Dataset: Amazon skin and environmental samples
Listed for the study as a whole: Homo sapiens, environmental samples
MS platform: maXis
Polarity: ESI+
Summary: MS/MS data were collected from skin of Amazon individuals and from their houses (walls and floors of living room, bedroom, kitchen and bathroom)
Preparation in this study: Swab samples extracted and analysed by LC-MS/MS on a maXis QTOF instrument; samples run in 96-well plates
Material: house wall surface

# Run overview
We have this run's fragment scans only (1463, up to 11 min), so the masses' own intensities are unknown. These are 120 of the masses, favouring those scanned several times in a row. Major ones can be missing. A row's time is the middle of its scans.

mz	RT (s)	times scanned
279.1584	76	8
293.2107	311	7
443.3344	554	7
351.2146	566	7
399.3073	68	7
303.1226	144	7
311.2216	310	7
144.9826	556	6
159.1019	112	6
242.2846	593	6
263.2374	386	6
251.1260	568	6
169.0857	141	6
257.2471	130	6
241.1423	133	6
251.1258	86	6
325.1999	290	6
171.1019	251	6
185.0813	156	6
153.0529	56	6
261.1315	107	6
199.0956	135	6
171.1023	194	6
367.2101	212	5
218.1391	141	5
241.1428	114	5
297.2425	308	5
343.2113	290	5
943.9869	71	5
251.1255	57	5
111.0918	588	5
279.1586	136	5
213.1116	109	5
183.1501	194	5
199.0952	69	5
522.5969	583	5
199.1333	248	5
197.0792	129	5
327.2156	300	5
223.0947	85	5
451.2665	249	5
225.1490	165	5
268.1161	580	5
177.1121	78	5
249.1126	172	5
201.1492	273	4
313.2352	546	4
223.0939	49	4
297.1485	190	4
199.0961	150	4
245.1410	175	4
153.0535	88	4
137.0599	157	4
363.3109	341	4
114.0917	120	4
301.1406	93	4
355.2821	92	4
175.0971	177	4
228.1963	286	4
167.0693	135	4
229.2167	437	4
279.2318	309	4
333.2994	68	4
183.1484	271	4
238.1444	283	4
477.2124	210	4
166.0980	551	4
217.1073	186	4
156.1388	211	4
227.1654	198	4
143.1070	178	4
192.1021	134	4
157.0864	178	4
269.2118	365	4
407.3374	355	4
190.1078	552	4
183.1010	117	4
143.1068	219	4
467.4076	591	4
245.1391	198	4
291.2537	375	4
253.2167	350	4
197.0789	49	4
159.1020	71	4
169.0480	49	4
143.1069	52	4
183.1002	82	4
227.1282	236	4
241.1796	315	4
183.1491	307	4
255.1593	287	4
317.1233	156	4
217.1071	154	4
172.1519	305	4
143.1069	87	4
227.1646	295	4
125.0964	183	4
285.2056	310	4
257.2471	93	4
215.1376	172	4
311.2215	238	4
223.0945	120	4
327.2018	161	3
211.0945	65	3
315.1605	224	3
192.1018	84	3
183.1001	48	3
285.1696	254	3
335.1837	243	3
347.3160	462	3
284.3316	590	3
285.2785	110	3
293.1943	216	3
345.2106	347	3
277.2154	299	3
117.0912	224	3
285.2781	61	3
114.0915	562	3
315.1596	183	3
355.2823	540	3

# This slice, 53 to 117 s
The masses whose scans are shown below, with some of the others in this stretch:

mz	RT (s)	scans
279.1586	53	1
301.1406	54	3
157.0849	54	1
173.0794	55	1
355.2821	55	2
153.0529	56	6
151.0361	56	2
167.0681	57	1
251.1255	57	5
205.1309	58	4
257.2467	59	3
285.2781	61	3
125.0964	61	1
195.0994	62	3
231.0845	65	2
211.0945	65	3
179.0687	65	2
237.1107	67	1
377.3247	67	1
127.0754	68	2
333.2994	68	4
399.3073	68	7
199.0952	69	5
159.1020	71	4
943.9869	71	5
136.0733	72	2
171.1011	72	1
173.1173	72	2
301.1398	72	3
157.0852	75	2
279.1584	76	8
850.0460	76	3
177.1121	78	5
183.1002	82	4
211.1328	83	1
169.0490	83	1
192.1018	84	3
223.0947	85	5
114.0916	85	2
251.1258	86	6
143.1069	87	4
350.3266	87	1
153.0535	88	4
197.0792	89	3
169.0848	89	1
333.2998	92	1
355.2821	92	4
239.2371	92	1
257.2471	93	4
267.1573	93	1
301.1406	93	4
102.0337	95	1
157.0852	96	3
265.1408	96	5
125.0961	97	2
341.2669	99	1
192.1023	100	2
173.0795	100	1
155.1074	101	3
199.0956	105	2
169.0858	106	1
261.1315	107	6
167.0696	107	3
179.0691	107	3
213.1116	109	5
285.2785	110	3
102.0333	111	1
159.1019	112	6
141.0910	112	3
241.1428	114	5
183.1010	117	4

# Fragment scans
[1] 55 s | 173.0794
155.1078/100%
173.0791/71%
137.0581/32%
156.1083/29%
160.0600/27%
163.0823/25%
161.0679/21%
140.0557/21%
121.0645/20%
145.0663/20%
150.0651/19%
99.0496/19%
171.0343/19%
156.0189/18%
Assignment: Losses from the precursor: 2 H2O to 137.0581. Formula: undetermined. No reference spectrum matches.

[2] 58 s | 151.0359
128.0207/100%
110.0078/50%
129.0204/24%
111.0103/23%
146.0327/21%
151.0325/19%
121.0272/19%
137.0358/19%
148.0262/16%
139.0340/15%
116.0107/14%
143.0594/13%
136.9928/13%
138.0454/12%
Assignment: Formula: undetermined. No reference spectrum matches.

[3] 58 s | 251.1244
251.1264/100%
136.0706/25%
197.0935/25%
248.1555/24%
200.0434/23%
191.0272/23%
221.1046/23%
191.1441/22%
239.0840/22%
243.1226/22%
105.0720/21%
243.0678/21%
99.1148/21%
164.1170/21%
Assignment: Best ion formula, uncertain: C12H20NaO4+. This scan alone may not settle the call.

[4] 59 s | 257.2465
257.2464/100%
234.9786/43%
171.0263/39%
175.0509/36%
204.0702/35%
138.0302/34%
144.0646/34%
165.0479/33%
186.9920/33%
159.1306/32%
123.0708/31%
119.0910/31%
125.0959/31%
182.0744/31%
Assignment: Best ion formula, uncertain: C16H33O2+. This scan alone may not settle the call. Much of the strong signal is not assigned to this ion.

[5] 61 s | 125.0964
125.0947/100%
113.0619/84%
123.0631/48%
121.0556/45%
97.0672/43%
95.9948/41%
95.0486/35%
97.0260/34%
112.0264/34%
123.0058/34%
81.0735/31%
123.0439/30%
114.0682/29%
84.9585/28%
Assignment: Best ion formula, uncertain: C8H13O+. Much of the strong signal is not assigned to this ion.

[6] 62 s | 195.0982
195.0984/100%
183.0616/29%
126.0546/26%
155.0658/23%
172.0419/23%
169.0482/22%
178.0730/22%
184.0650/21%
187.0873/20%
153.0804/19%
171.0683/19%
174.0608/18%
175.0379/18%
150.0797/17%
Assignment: Best ion formula, uncertain: C9H16NaO3+. This ion alone may not settle the call. Much of the strong signal is not assigned to this ion.

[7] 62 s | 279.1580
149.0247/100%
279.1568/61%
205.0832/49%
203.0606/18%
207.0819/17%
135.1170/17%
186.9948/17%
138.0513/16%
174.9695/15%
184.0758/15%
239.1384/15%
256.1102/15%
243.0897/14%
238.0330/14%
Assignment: By mass alone: 135.1170 C10H15+. Formula: undetermined. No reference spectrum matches.

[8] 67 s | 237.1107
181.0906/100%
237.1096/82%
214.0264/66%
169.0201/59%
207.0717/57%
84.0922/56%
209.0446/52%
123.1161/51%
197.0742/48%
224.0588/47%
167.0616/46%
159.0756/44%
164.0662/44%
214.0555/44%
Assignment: Best ion formula, uncertain: C11H18NaO4+. This ion alone may not settle the call. Much of the strong signal is not assigned to this ion.

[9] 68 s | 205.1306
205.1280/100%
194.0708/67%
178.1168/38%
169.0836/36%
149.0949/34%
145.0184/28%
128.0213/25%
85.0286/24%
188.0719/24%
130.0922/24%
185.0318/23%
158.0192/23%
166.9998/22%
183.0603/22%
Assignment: Formula: undetermined. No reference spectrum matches.

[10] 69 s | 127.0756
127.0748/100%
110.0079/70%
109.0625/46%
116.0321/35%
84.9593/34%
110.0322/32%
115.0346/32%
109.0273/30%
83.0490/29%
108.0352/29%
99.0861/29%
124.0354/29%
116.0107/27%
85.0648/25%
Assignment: Best ion formula, uncertain: C7H11O2+. Much of the strong signal is not assigned to this ion.

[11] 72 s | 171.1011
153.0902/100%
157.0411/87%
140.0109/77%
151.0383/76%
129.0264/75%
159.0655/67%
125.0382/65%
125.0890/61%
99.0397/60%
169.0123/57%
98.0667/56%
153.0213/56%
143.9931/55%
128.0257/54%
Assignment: Best ion formula, uncertain: C9H15O3+. This scan alone may not settle the call. Much of the strong signal is not assigned to this ion.

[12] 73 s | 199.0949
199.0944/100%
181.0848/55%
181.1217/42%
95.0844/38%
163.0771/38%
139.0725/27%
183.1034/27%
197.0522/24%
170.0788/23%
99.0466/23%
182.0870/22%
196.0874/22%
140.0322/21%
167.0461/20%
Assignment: The ion is C8H16NaO4+. This ion alone may not settle the call. Much of the strong signal is not assigned to this ion.

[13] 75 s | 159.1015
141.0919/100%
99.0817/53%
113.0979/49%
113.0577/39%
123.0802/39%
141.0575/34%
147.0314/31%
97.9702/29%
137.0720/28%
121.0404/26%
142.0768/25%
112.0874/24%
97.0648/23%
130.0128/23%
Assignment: The ion is C8H15O3+. Much of the strong signal is not assigned to this ion.

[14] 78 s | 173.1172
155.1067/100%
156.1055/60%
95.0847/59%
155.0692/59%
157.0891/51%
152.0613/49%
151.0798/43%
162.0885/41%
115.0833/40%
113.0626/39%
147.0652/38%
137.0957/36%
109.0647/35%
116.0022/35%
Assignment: The ion is C9H17O3+. Much of the strong signal is not assigned to this ion.

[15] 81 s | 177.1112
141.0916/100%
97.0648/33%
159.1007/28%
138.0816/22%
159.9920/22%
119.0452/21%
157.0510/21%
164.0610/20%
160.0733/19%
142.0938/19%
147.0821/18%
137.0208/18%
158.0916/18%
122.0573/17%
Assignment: The ion is C8H17O4+. This scan alone may not settle the call. Much of the strong signal is not assigned to this ion.

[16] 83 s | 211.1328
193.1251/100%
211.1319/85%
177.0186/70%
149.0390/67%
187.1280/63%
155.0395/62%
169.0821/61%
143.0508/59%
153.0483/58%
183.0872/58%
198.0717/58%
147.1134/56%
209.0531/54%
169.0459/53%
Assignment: Best ion formula, uncertain: C12H19O3+. Much of the strong signal is not assigned to this ion.

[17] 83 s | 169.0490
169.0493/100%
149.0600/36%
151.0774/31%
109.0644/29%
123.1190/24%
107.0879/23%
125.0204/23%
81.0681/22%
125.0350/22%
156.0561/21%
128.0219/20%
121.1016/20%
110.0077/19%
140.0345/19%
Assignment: Best ion formula, uncertain: C8H9O4+. This scan alone may not settle the call. Much of the strong signal is not assigned to this ion.

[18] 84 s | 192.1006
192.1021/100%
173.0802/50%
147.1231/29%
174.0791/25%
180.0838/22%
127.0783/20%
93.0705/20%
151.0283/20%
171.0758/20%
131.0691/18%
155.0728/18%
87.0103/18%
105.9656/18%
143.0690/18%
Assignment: By mass alone: 93.0705 C7H9+. Formula: undetermined. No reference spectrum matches.

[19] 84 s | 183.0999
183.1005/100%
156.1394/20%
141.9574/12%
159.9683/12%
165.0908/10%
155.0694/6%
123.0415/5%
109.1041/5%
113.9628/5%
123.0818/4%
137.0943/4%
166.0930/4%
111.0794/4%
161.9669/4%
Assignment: Losses from the precursor: C2H4 to 155.0694, CH2O2 to 137.0943. Formula: undetermined. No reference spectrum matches.

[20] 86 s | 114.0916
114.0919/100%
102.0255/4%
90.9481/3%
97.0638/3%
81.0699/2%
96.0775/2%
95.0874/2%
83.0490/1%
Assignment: The ion is C6H12NO+.

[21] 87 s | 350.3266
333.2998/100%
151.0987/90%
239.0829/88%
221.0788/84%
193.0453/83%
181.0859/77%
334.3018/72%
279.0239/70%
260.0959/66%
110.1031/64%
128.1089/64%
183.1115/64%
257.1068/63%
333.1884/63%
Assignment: Best ion formula, uncertain: C19H44NO4+. The call may need more than this one scan. Much of the strong signal is not assigned to this ion.

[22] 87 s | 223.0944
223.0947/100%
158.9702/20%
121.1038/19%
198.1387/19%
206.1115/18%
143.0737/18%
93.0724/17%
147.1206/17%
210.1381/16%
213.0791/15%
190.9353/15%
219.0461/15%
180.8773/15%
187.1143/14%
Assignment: Best ion formula, uncertain: C10H16NaO4+. This scan alone may not settle the call. Much of the strong signal is not assigned to this ion.

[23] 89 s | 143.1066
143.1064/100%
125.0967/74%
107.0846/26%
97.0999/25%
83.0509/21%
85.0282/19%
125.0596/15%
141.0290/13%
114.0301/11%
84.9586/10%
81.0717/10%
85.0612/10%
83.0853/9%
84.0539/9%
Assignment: The ion is C8H15O2+.

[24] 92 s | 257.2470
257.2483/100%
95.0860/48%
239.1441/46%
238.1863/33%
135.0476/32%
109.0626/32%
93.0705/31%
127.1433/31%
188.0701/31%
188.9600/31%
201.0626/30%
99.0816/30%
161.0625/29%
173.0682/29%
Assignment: Best ion formula, uncertain: C16H33O2+. Much of the strong signal is not assigned to this ion.

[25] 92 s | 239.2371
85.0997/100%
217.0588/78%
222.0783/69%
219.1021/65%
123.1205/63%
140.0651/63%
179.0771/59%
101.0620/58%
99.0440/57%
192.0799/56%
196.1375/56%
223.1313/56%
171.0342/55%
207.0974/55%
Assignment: Best ion formula, uncertain: C16H31O+. Much of the strong signal is not assigned to this ion.

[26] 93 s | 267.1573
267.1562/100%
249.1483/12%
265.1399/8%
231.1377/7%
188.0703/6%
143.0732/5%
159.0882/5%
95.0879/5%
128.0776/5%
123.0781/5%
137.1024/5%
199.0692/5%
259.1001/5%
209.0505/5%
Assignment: Best ion formula, uncertain: C13H24NaO4+. This scan alone may not settle the call.

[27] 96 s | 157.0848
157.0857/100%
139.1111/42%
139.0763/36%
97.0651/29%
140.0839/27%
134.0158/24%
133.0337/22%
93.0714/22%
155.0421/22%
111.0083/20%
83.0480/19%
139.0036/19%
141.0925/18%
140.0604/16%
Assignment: By mass alone: 97.0651 C6H9O+. Formula: undetermined. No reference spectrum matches.

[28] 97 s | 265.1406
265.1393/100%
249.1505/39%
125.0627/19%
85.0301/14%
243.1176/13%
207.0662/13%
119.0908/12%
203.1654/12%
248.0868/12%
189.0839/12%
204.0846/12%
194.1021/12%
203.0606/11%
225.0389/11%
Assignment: Formula: undetermined. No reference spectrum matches.

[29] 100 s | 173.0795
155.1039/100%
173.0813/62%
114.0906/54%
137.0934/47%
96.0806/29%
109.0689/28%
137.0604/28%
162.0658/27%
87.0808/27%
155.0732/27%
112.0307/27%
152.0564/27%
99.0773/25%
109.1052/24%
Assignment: By mass alone: 96.0806 C6H10N+, 87.0808 C5H11O+. Formula: undetermined. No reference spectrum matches.

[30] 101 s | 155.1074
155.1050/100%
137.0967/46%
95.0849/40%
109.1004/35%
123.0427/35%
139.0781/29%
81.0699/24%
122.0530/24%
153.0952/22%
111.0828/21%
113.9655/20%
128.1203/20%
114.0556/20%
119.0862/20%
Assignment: Losses from the precursor: H2O to 137.0967, 2 H2O to 119.0862, C2H4O2 to 95.0849. By mass alone: 137.0967 C9H13O+, 95.0849 C7H11+, 81.0699 C6H9+. Formula: undetermined. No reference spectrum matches.

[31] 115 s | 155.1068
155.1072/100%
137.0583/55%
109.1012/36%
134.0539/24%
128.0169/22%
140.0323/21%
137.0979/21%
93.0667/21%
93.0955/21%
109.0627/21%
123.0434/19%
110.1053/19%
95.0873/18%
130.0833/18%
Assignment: The ion is C9H15O2+. Much of the strong signal is not assigned to this ion.

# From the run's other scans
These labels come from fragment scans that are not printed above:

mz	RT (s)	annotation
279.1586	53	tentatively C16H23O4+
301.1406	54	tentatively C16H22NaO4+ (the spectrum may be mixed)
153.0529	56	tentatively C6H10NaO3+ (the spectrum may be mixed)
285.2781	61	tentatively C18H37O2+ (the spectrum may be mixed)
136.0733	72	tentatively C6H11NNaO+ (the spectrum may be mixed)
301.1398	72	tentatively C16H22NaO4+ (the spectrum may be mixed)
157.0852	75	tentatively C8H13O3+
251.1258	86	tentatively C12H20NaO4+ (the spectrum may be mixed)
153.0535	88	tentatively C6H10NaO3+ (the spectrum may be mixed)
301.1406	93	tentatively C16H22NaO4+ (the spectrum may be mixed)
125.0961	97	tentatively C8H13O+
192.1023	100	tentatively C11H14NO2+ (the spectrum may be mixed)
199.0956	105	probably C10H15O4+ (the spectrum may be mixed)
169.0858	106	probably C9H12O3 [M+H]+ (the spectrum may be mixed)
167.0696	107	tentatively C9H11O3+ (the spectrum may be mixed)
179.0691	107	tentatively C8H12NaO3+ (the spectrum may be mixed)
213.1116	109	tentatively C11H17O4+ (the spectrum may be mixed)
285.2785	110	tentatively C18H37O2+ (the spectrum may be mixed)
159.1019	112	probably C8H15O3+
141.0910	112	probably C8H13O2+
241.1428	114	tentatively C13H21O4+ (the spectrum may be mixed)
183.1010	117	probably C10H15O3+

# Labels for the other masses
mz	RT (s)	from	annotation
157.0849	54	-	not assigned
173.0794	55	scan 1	not assigned
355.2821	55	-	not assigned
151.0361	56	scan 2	not assigned
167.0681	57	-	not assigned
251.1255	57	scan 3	tentatively C12H20NaO4+
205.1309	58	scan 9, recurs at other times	not assigned (perhaps background, or a peak's tail)
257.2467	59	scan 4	tentatively C16H33O2+ (the spectrum may be mixed)
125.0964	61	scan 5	tentatively C8H13O+ (the spectrum may be mixed)
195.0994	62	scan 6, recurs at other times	tentatively C9H16NaO3+ (the spectrum may be mixed) (perhaps background, or a peak's tail)
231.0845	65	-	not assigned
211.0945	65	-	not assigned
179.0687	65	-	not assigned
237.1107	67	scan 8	tentatively C11H18NaO4+ (the spectrum may be mixed)
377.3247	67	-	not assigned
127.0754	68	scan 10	tentatively C7H11O2+ (the spectrum may be mixed)
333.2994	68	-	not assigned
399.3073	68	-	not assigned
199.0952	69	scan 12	probably C8H16NaO4+ (the spectrum may be mixed)
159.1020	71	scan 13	probably C8H15O3+ (the spectrum may be mixed)
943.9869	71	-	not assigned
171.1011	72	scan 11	tentatively C9H15O3+ (the spectrum may be mixed)
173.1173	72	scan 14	probably C9H17O3+ (the spectrum may be mixed)
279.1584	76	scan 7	not assigned
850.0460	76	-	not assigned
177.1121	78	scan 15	probably C8H17O4+ (the spectrum may be mixed)
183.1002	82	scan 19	not assigned
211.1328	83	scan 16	tentatively C12H19O3+ (the spectrum may be mixed)
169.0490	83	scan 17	tentatively C8H9O4+ (the spectrum may be mixed)
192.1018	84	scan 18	not assigned
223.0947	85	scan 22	tentatively C10H16NaO4+ (the spectrum may be mixed)
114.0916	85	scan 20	probably C6H12NO+
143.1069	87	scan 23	probably C8H15O2+
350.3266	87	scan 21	tentatively C19H44NO4+ (the spectrum may be mixed)
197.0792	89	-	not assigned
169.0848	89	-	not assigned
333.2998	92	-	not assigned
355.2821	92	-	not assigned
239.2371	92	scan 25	tentatively C16H31O+ (the spectrum may be mixed)
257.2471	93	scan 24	tentatively C16H33O2+ (the spectrum may be mixed)
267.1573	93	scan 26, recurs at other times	tentatively C13H24NaO4+ (perhaps background, or a peak's tail)
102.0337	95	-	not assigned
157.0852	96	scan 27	not assigned
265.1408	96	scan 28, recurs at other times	not assigned (perhaps background, or a peak's tail)
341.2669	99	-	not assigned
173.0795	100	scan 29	not assigned
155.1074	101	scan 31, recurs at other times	probably C9H15O2+ (the spectrum may be mixed) (perhaps background, or a peak's tail)
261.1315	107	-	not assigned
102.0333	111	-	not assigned